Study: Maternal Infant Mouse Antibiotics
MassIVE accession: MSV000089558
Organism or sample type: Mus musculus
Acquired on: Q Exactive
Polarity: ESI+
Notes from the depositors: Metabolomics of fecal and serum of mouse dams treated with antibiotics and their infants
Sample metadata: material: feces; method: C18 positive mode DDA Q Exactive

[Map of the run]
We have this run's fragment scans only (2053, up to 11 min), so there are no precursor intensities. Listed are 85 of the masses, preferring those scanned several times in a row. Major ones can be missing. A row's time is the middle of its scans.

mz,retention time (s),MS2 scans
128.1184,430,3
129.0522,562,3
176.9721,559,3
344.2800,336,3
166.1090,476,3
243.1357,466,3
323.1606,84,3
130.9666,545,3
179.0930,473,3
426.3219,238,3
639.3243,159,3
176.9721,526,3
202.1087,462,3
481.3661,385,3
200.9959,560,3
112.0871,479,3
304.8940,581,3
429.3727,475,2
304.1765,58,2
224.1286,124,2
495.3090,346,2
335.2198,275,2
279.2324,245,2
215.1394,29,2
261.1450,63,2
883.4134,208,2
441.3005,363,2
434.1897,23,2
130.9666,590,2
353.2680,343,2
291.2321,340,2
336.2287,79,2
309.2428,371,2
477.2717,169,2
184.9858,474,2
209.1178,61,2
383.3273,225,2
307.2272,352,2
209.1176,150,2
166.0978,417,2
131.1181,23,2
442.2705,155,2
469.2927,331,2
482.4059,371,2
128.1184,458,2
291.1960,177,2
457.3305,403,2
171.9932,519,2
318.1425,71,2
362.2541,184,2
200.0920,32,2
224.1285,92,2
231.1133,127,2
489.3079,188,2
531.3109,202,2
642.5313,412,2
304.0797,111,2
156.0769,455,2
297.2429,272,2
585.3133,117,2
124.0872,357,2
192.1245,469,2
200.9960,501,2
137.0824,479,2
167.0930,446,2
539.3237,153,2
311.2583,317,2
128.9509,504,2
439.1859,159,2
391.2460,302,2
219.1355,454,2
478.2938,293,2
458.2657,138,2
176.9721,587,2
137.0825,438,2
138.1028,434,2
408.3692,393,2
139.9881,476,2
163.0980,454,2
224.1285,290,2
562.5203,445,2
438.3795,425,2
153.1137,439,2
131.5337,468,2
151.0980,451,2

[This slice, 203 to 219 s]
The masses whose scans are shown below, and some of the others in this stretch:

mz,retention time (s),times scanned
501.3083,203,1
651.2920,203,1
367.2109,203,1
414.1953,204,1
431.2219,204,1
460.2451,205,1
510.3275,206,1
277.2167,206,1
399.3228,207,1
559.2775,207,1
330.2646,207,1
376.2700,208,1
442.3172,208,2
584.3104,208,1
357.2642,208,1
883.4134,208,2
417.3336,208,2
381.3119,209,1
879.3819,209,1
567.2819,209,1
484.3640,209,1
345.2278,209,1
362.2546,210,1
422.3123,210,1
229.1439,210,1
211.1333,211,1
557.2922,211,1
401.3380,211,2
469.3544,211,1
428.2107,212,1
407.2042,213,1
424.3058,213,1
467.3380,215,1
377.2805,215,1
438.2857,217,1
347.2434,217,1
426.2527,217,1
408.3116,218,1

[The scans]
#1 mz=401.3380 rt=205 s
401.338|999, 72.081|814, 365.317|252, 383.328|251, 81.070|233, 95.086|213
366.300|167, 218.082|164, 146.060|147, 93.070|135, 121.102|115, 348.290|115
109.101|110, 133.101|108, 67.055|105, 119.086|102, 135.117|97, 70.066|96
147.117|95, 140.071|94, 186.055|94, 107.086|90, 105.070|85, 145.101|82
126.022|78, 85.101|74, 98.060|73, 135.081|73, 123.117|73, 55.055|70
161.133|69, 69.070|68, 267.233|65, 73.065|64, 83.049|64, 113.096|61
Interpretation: Likely formula C22H44N2O4 ([M+H]+, ion C22H45N2O4+). (p = 0.80).
Peak formulas, by exact mass: 55.055 C4H7+; 67.055 C5H7+; 69.070 C5H9+; 70.066 C4H8N+; 72.081 C4H10N+; 73.065 C4H9O+; 81.070 C6H9+; 83.049 C5H7O+; 85.101 C6H13+; 93.070 C7H9+; 95.086 C7H11+; 98.060 C5H8NO+; 105.070 C8H9+; 107.086 C8H11+; 109.101 C8H13+; 113.096 C7H13O+; 119.086 C9H11+; 121.102 C9H13+; 123.117 C9H15+; 133.101 C10H13+; 135.081 C9H11O+; 135.117 C10H15+; 140.071 C7H10NO2+; 145.101 C11H13+; 146.060 C9H8NO+; 147.117 C11H15+; 161.133 C12H17+; 267.233 C17H31O2+; 348.290 C22H38NO2+ loss of 2 H2O + NH3; 365.317 C22H41N2O2+ loss of 2 H2O; 366.300 C22H40NO3+ loss of H2O + NH3; 383.328 C22H43N2O3+ loss of H2O; 401.338 precursor

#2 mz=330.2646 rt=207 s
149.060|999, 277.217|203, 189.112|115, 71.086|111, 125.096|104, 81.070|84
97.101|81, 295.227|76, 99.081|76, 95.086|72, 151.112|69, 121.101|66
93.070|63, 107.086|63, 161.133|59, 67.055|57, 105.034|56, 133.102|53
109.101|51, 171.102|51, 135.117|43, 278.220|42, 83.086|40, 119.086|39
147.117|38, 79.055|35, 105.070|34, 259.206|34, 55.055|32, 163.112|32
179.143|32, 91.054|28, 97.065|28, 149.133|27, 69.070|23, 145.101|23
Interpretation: Composition C18H36NO4+; not identified further. (p = 0.99).
Peak formulas, by exact mass: 67.055 C5H7+; 71.086 C5H11+; 81.070 C6H9+; 83.086 C6H11+; 93.070 C7H9+; 95.086 C7H11+; 97.101 C7H13+; 99.081 C6H11O+; 105.034 C7H5O+; 107.086 C8H11+; 109.101 C8H13+; 121.101 C9H13+; 125.096 C8H13O+; 133.102 C10H13+; 135.117 C10H15+; 149.060 C9H9O2+; 151.112 C10H15O+; 161.133 C12H17+; 171.102 C9H15O3+; 189.112 C9H17O4+; 277.217 C18H29O2+ loss of 2 H2O + NH3; 295.227 C18H31O3+ loss of H2O + NH3

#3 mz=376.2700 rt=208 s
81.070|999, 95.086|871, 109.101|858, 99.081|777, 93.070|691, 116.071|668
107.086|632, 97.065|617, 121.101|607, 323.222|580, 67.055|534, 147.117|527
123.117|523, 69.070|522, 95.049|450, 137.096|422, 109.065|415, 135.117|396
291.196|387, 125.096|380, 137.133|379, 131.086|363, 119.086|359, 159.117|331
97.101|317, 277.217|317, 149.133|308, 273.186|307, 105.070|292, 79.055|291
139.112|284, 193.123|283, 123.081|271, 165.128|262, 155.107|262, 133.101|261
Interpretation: Composition C19H38NO6+; not identified further. (p = 1.00).
Peak formulas, by exact mass: 67.055 C5H7+; 69.070 C5H9+; 79.055 C6H7+; 81.070 C6H9+; 93.070 C7H9+; 95.049 C6H7O+; 95.086 C7H11+; 97.065 C6H9O+; 97.101 C7H13+; 99.081 C6H11O+; 105.070 C8H9+; 107.086 C8H11+; 109.065 C7H9O+; 109.101 C8H13+; 119.086 C9H11+; 121.101 C9H13+; 123.081 C8H11O+; 123.117 C9H15+; 125.096 C8H13O+; 131.086 C10H11+; 133.101 C10H13+; 135.117 C10H15+; 137.096 C9H13O+; 137.133 C10H17+; 139.112 C9H15O+; 147.117 C11H15+; 149.133 C11H17+; 155.107 C9H15O2+; 159.117 C12H15+; 165.128 C11H17O+; 193.123 C12H17O2+; 273.186 C18H25O2+; 277.217 C18H29O2+; 291.196 C18H27O3+; 323.222 C19H31O4+ loss of 2 H2O + NH3

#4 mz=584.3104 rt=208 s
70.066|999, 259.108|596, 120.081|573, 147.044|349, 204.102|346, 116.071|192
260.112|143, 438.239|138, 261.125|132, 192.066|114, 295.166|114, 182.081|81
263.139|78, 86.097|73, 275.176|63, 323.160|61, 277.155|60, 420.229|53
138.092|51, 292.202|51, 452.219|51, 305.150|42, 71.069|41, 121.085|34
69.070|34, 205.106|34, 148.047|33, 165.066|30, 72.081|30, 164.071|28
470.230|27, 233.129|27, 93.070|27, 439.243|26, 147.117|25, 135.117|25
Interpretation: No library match. No confident formula. Small ions: 138.092 C8H12NO+, 120.081 C8H10N+, 116.071 C5H10NO2+, 86.097 C5H12N+, 70.066 C4H8N+. Often a marker: 120.081 (phenylalanine immonium), 70.066 (proline immonium); isomers are possible.

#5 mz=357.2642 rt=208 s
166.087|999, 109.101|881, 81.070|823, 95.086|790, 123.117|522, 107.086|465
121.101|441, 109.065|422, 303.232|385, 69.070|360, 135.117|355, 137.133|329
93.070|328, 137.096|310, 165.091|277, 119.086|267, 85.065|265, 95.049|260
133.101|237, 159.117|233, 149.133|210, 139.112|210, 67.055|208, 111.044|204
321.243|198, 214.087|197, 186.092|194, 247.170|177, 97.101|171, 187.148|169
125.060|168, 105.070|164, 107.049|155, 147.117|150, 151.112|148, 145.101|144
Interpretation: Likely formula C20H36O5 ([M+H]+, ion C20H37O5+). (p = 0.78).
Peak formulas, by exact mass: 67.055 C5H7+; 69.070 C5H9+; 81.070 C6H9+; 85.065 C5H9O+; 93.070 C7H9+; 95.049 C6H7O+; 95.086 C7H11+; 97.101 C7H13+; 105.070 C8H9+; 107.049 C7H7O+; 107.086 C8H11+; 109.065 C7H9O+; 109.101 C8H13+; 111.044 C6H7O2+; 119.086 C9H11+; 121.101 C9H13+; 123.117 C9H15+; 125.060 C7H9O2+; 133.101 C10H13+; 135.117 C10H15+; 137.096 C9H13O+; 137.133 C10H17+; 139.112 C9H15O+; 145.101 C11H13+; 147.117 C11H15+; 149.133 C11H17+; 151.112 C10H15O+; 159.117 C12H15+; 165.091 C10H13O2+; 187.148 C14H19+; 303.232 C20H31O2+ loss of 3 H2O; 321.243 C20H33O3+ loss of 2 H2O

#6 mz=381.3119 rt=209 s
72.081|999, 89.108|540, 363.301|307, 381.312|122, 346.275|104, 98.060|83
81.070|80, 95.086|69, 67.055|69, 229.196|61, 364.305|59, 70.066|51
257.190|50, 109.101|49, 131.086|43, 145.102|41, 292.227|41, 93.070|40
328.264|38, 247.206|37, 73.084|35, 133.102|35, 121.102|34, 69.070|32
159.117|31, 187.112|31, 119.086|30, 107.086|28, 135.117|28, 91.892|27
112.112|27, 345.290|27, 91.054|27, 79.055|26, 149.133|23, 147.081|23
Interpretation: Composition C22H41N2O3+; not identified further. (p = 1.00).
Peak formulas, by exact mass: 67.055 C5H7+; 70.066 C4H8N+; 72.081 C4H10N+; 81.070 C6H9+; 89.108 C4H13N2+; 93.070 C7H9+; 95.086 C7H11+; 98.060 C5H8NO+; 109.101 C8H13+; 131.086 C10H11+; 145.102 C11H13+; 292.227 C18H30NO2+ loss of C4H11NO; 346.275 C22H36NO2+ loss of H2O + NH3; 363.301 C22H39N2O2+ loss of H2O; 381.312 precursor

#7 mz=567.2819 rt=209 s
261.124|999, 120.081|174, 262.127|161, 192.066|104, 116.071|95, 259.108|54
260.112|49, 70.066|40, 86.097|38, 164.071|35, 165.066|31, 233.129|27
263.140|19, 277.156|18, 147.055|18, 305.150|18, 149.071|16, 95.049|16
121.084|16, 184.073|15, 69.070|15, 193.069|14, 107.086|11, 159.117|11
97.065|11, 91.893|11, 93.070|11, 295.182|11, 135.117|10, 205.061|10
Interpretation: Best ion formula, uncertain: C30H39N4O7+. (p = 0.67).
Peak formulas, by exact mass: 70.066 C4H8N+; 116.071 C5H10NO2+; 120.081 C8H10N+; 192.066 C10H10NO3+; 259.108 C14H15N2O3+; 261.124 C14H17N2O3+

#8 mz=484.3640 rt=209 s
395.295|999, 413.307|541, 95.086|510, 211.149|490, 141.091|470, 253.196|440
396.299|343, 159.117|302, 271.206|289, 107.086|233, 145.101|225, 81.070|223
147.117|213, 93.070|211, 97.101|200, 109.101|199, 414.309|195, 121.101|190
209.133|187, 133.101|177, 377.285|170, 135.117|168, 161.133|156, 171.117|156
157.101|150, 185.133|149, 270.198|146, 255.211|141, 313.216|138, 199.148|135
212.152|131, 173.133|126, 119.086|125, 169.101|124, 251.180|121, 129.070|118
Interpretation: Likely formula C27H46O6 ([M+NH4]+, ion C27H50NO6+). (p = 0.98).
Chance of each structure for C27H46O6 [M+NH4]+: CC(CCC(O)C(C)C1C(O)CC2C3C(O)CC4CC(O)CCC4(C)C3CCC21C)C(=O)O 0.06; CC(CCCC(C)C1CCC2C3C(O)CC4CC(O)C(O)CC4(C)C3CC(O)C12C)C(=O)O 0.04; CC(CCCC(C)C1C(O)CC2C3C(O)CC4CC(O)CCC4(C)C3CC(O)C21C)C(=O)O 0.03; something else 0.87
Peak formulas, by exact mass: 81.070 C6H9+; 93.070 C7H9+; 95.086 C7H11+; 97.101 C7H13+; 107.086 C8H11+; 109.101 C8H13+; 119.086 C9H11+; 121.101 C9H13+; 129.070 C10H9+; 133.101 C10H13+; 135.117 C10H15+; 141.091 C8H13O2+; 145.101 C11H13+; 147.117 C11H15+; 157.101 C12H13+; 159.117 C12H15+; 161.133 C12H17+; 169.101 C13H13+; 171.117 C13H15+; 173.133 C13H17+; 185.133 C14H17+; 199.148 C15H19+; 209.133 C16H17+; 211.149 C16H19+; 251.180 C19H23+; 253.196 C19H25+; 255.211 C19H27+; 395.295 C27H39O2+; 413.307 C27H41O3+

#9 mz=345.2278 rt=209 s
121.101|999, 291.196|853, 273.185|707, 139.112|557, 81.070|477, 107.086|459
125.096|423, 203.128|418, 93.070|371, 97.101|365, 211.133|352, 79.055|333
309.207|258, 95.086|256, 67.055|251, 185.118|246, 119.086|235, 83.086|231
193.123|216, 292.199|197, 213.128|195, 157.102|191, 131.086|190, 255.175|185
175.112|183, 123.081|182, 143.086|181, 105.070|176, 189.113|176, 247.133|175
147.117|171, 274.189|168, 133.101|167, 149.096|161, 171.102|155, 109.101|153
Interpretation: Likely formula C18H32O6 ([M+H]+, ion C18H33O6+). (p = 0.98).
Chance of each structure for C18H32O6 [M+H]+: delta14-9-PhytoF, CCC(O)C=CC(O)C1CC(O)C(CCCCCCCC(=O)O)O1 0.13; FA 18:2+4O, CCC(O)C1CC(O)C(C=CC(O)CCCCCCCC(=O)O)O1 0.08; delta10-13-PhytoF, CCC1OC(C(O)C=CC(O)CCCCCCCC(=O)O)CC1O 0.06; delta14-10-PhytoF, CCC(O)C=CC1OC(C(O)CCCCCCCC(=O)O)CC1O 0.04; something else 0.69
Peak formulas, by exact mass: 67.055 C5H7+; 79.055 C6H7+; 81.070 C6H9+; 83.086 C6H11+; 93.070 C7H9+; 95.086 C7H11+; 97.101 C7H13+; 105.070 C8H9+; 107.086 C8H11+; 109.101 C8H13+; 119.086 C9H11+; 121.101 C9H13+; 123.081 C8H11O+; 125.096 C8H13O+; 131.086 C10H11+; 133.101 C10H13+; 139.112 C9H15O+; 143.086 C11H11+; 147.117 C11H15+; 149.096 C10H13O+; 157.102 C12H13+; 171.102 C9H15O3+; 175.112 C12H15O+; 185.118 C10H17O3+; 189.113 C9H17O4+; 203.128 C10H19O4+; 211.133 C12H19O3+; 213.128 C15H17O+; 247.133 C15H19O3+; 255.175 C18H23O+; 273.185 C18H25O2+; 291.196 C18H27O3+ loss of 3 H2O; 309.207 C18H29O4+ loss of 2 H2O

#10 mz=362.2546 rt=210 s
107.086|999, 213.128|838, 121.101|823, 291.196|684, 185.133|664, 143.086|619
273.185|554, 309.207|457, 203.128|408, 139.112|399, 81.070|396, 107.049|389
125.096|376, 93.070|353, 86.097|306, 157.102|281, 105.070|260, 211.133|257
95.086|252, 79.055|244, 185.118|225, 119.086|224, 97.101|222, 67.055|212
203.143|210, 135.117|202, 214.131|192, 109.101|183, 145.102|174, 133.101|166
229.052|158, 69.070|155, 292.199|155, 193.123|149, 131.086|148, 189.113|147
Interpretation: Comes out with scan 9, and together they fit one molecule, C18H32O6, as [M+H]+ there and [M+NH4]+ here. That would make the ion C18H36NO6+.
Peak formulas, by exact mass: 67.055 C5H7+; 69.070 C5H9+; 79.055 C6H7+; 81.070 C6H9+; 93.070 C7H9+; 95.086 C7H11+; 97.101 C7H13+; 105.070 C8H9+; 107.049 C7H7O+; 107.086 C8H11+; 109.101 C8H13+; 119.086 C9H11+; 121.101 C9H13+; 125.096 C8H13O+; 131.086 C10H11+; 133.101 C10H13+; 135.117 C10H15+; 139.112 C9H15O+; 143.086 C11H11+; 145.102 C11H13+; 157.102 C12H13+; 185.118 C10H17O3+; 185.133 C14H17+; 189.113 C9H17O4+; 193.123 C12H17O2+; 203.128 C10H19O4+; 273.185 C18H25O2+; 291.196 C18H27O3+; 309.207 C18H29O4+ loss of 2 H2O + NH3

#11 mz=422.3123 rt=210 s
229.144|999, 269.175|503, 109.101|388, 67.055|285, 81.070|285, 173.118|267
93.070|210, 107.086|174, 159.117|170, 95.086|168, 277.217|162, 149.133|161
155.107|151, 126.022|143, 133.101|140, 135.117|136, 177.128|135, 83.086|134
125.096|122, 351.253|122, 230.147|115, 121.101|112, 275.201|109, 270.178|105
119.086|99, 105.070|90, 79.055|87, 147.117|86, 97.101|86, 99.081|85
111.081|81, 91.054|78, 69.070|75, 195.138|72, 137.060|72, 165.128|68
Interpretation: Probably MG 18:1;O3, C21H40O7, as [M+NH4]+. (p = 0.73).
Peak formulas, by exact mass: 67.055 C5H7+; 69.070 C5H9+; 79.055 C6H7+; 81.070 C6H9+; 83.086 C6H11+; 91.054 C7H7+; 93.070 C7H9+; 95.086 C7H11+; 97.101 C7H13+; 99.081 C6H11O+; 105.070 C8H9+; 107.086 C8H11+; 109.101 C8H13+; 111.081 C7H11O+; 119.086 C9H11+; 121.101 C9H13+; 125.096 C8H13O+; 133.101 C10H13+; 135.117 C10H15+; 137.060 C8H9O2+; 147.117 C11H15+; 149.133 C11H17+; 155.107 C9H15O2+; 159.117 C12H15+; 165.128 C11H17O+; 173.118 C9H17O3+; 177.128 C12H17O+; 195.138 C12H19O2+; 229.144 C12H21O4+; 275.201 C18H27O2+; 277.217 C18H29O2+; 351.253 C21H35O4+

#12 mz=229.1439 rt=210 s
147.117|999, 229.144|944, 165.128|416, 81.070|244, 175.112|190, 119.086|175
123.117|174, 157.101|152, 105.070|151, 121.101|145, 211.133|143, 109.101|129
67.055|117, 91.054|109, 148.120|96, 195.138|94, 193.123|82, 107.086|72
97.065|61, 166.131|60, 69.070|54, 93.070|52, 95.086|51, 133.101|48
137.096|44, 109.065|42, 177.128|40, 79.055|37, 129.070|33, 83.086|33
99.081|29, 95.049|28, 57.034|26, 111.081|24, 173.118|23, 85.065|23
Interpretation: [M+H]+ of C12H20O4. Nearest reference: FA 12:2;O2; the fit is partial. The places of the oxygens and of any double bond are not determined.
Peak formulas, by exact mass: 57.034 C3H5O+; 67.055 C5H7+; 69.070 C5H9+; 79.055 C6H7+; 81.070 C6H9+; 83.086 C6H11+; 85.065 C5H9O+; 91.054 C7H7+; 93.070 C7H9+; 95.049 C6H7O+; 95.086 C7H11+; 97.065 C6H9O+; 99.081 C6H11O+; 105.070 C8H9+; 107.086 C8H11+; 109.065 C7H9O+; 109.101 C8H13+; 119.086 C9H11+; 121.101 C9H13+; 123.117 C9H15+; 129.070 C10H9+; 133.101 C10H13+; 147.117 C11H15+; 157.101 C12H13+; 165.128 C11H17O+ loss of CH2O2 + H2O; 175.112 C12H15O+ loss of 3 H2O; 193.123 C12H17O2+ loss of 2 H2O; 229.144 precursor

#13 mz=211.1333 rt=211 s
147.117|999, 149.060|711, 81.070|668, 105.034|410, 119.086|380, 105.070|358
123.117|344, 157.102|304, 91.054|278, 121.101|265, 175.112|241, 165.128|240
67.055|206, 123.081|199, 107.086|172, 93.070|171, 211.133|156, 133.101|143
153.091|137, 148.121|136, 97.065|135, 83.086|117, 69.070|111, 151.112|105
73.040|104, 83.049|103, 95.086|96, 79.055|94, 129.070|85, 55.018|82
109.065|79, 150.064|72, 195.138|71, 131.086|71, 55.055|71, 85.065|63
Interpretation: Elutes with scan 12, and the two masses fit one molecule, C12H20O4, as [M+H]+ there and [M+H-H2O]+ here. That would make the ion C12H19O3+.
Peak formulas, by exact mass: 55.018 C3H3O+; 55.055 C4H7+; 67.055 C5H7+; 69.070 C5H9+; 79.055 C6H7+; 81.070 C6H9+; 83.049 C5H7O+; 83.086 C6H11+; 85.065 C5H9O+; 91.054 C7H7+; 93.070 C7H9+; 95.086 C7H11+; 97.065 C6H9O+; 105.070 C8H9+; 107.086 C8H11+; 109.065 C7H9O+; 119.086 C9H11+ loss of C3H8O3; 121.101 C9H13+ loss of C3H6O3; 123.081 C8H11O+ loss of C4H8O2; 123.117 C9H15+ loss of C3H4O3; 129.070 C10H9+; 133.101 C10H13+ loss of C2H6O3; 147.117 C11H15+ loss of CH2O2 + H2O; 157.102 C12H13+ loss of 3 H2O; 165.128 C11H17O+ loss of CH2O2; 175.112 C12H15O+ loss of 2 H2O; 211.133 precursor

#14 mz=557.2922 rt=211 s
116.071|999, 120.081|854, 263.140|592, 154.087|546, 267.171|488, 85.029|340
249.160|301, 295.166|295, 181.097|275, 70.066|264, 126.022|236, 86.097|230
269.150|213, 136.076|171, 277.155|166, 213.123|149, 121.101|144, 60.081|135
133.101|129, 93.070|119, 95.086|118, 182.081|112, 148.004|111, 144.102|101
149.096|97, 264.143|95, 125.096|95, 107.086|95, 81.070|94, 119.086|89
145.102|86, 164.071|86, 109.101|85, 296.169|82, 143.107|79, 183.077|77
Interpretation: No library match. Candidate ion formulas, none certain: C23H44F2N4O7P+ 0.68; C23H45N2O13+ 0.30. Assuming C23H44F2N4O7P+: peaks explained: 295.166 C15H23N2O4+, 277.155 C15H21N2O3+, 269.150 C13H21N2O4+, 267.171 C14H23N2O3+, 263.140 C14H19N2O3+, 213.123 C10H17N2O3+, 183.077 C8H11N2O3+, 182.081 C9H12NO3+, 181.097 C9H13N2O2+, 164.071 C9H10NO2+, 154.087 C8H12NO2+, 149.096 C10H13O+, 145.102 C11H13+, 144.102 C7H14NO2+, 143.107 C8H15O2+, 133.101 C10H13+, 125.096 C8H13O+, 121.101 C9H13+, 120.081 C8H10N+, 119.086 C9H11+, 116.071 C5H10NO2+, 109.101 C8H13+, 107.086 C8H11+, 95.086 C7H11+, 93.070 C7H9+, 86.097 C5H12N+, 85.029 C4H5O2+, 81.070 C6H9+, 70.066 C4H8N+, 60.081 C3H10N+.

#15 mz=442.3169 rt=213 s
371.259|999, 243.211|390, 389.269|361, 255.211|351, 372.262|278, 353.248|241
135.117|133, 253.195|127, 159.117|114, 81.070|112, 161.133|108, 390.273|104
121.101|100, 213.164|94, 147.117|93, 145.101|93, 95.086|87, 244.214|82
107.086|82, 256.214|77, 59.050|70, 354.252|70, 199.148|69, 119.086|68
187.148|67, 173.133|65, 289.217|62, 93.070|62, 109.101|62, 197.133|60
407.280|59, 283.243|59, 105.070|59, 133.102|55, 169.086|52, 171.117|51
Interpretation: [M+NH4]+ of C24H40O6; a weak lead is alpha-Phocaecholic acid, CC(CC(O)C(=O)O)C1CCC2C3C(O)CC4CC(O)CCC4(C)C3CC(O)C12C or something close to it. (p = 0.51).
Chance of each structure for C24H40O6 [M+NH4]+: alpha-Phocaecholic acid, CC(CC(O)C(=O)O)C1CCC2C3C(O)CC4CC(O)CCC4(C)C3CC(O)C12C 0.29; CC(CC(O)C(=O)O)C1CC(O)C2C3C(O)CC4CC(O)CCC4(C)C3CCC12C 0.11; 1b,3a,7b-Trihydroxy-5b-cholanoic acid, CC12CCC3C(C(O)CC4CC(O)CC(O)C43C)C1CCC2C(O)CCCC(=O)O 0.08; CC(CCC(=O)O)C1CCC2C3C(O)CC4CC(O)CCC4(CO)C3CC(O)C12C 0.04; CC(CCC(=O)O)C1(O)CCC2C3C(O)CC4CC(O)CCC4(C)C3CC(O)C21C 0.03; something else 0.45
Peak formulas, by exact mass: 59.050 C3H7O+; 81.070 C6H9+; 93.070 C7H9+; 95.086 C7H11+; 105.070 C8H9+; 107.086 C8H11+; 109.101 C8H13+; 119.086 C9H11+; 121.101 C9H13+; 133.102 C10H13+; 135.117 C10H15+; 145.101 C11H13+; 147.117 C11H15+; 159.117 C12H15+; 161.133 C12H17+; 169.086 C9H13O3+; 171.117 C13H15+; 173.133 C13H17+; 187.148 C14H19+; 197.133 C15H17+; 199.148 C15H19+; 213.164 C16H21+; 243.211 C18H27+; 283.243 C21H31+; 353.248 C24H33O2+; 371.259 C24H35O3+; 389.269 C24H37O4+ loss of 2 H2O + NH3; 407.280 C24H39O5+ loss of H2O + NH3

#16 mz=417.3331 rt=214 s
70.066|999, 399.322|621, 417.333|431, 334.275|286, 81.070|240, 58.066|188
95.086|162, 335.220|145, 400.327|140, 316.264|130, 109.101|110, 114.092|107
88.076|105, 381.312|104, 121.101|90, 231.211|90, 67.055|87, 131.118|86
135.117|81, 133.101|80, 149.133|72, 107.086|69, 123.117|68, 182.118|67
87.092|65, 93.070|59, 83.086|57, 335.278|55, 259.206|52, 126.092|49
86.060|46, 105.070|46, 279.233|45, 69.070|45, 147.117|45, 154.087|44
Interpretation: Best ion formula, uncertain: C22H45N2O5+. This ion alone may not settle the call. (p = 0.64).
Peak formulas, by exact mass: 58.066 C3H8N+; 67.055 C5H7+; 69.070 C5H9+; 70.066 C4H8N+; 81.070 C6H9+; 83.086 C6H11+; 86.060 C4H8NO+; 87.092 C4H11N2+; 88.076 C4H10NO+; 93.070 C7H9+; 95.086 C7H11+; 105.070 C8H9+; 107.086 C8H11+; 109.101 C8H13+; 114.092 C6H12NO+; 121.101 C9H13+; 123.117 C9H15+; 126.092 C7H12NO+; 131.118 C6H15N2O+; 133.101 C10H13+; 135.117 C10H15+; 147.117 C11H15+; 149.133 C11H17+; 154.087 C8H12NO2+; 182.118 C10H16NO2+; 316.264 C21H34NO+; 334.275 C21H36NO2+; 381.312 C22H41N2O3+ loss of 2 H2O; 399.322 C22H43N2O4+ loss of H2O; 417.333 precursor

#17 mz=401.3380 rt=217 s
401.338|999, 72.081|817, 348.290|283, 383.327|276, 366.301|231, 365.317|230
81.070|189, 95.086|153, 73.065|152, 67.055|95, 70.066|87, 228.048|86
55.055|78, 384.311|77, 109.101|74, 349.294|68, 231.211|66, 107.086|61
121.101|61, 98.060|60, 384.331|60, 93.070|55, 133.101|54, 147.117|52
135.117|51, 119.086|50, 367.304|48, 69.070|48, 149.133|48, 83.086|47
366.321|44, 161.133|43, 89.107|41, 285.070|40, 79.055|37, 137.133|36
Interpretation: Likely formula C22H44N2O4 ([M+H]+, ion C22H45N2O4+). (p = 0.95).
Peak formulas, by exact mass: 55.055 C4H7+; 67.055 C5H7+; 69.070 C5H9+; 70.066 C4H8N+; 72.081 C4H10N+; 73.065 C4H9O+; 79.055 C6H7+; 81.070 C6H9+; 83.086 C6H11+; 89.107 C4H13N2+; 93.070 C7H9+; 95.086 C7H11+; 98.060 C5H8NO+; 107.086 C8H11+; 109.101 C8H13+; 119.086 C9H11+; 121.101 C9H13+; 133.101 C10H13+; 135.117 C10H15+; 137.133 C10H17+; 147.117 C11H15+; 149.133 C11H17+; 161.133 C12H17+; 348.290 C22H38NO2+ loss of 2 H2O + NH3; 365.317 C22H41N2O2+ loss of 2 H2O; 366.301 C22H40NO3+ loss of H2O + NH3; 383.327 C22H43N2O3+ loss of H2O; 384.311 C22H42NO4+ loss of NH3; 401.338 precursor

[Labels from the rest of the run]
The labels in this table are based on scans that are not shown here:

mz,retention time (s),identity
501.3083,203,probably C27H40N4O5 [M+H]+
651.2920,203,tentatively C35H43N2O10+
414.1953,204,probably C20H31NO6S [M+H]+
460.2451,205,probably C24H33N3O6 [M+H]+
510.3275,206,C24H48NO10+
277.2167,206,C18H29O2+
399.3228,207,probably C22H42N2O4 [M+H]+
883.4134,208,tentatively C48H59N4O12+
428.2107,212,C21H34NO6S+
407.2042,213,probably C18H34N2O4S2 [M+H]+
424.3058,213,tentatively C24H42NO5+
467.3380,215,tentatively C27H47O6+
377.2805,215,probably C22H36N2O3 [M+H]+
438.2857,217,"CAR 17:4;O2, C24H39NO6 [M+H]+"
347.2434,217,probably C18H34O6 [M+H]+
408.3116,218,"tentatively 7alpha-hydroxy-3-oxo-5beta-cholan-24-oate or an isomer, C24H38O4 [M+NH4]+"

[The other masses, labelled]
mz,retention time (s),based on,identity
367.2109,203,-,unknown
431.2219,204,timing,probably [M+NH4]+ of the molecule that gives 414.1953 (C20H31NO6S)
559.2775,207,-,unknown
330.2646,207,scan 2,C18H36NO4+
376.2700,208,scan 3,C19H38NO6+
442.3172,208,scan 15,"tentatively alpha-Phocaecholic acid or an isomer, C24H40O6 [M+NH4]+"
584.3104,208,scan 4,unknown
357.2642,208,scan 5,probably C20H36O5 [M+H]+
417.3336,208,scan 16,tentatively C22H45N2O5+
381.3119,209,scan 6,C22H41N2O3+
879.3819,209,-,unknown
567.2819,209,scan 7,tentatively C30H39N4O7+
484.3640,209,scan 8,probably C27H46O6 [M+NH4]+
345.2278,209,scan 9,probably C18H32O6 [M+H]+
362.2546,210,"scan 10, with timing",probably [M+NH4]+ of the molecule that gives 345.2278 (C18H32O6)
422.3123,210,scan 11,"likely MG 18:1;O3, C21H40O7 [M+NH4]+"
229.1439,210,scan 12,"tentatively FA 12:2;O2 or an isomer, C12H20O4 [M+H]+"
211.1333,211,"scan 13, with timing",probably [M+H-H2O]+ of the molecule that gives 229.1439 (tentatively FA 12:2;O2 or an isomer)
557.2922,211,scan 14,unknown
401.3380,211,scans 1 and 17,probably C22H44N2O4 [M+H]+
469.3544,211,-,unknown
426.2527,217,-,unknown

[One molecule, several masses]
- At 204 s, 2 masses probably come from one molecule, C20H31NO6S: 414.1953 [M+H]+ and 431.2219 [M+NH4]+.
- At 209 s, 2 masses probably come from one molecule, C18H32O6: 345.2278 [M+H]+ and 362.2546 [M+NH4]+.
- At 210 s, 2 masses probably come from one molecule, tentatively FA 12:2;O2 or an isomer (C12H20O4): 229.1439 [M+H]+ and 211.1333 [M+H-H2O]+.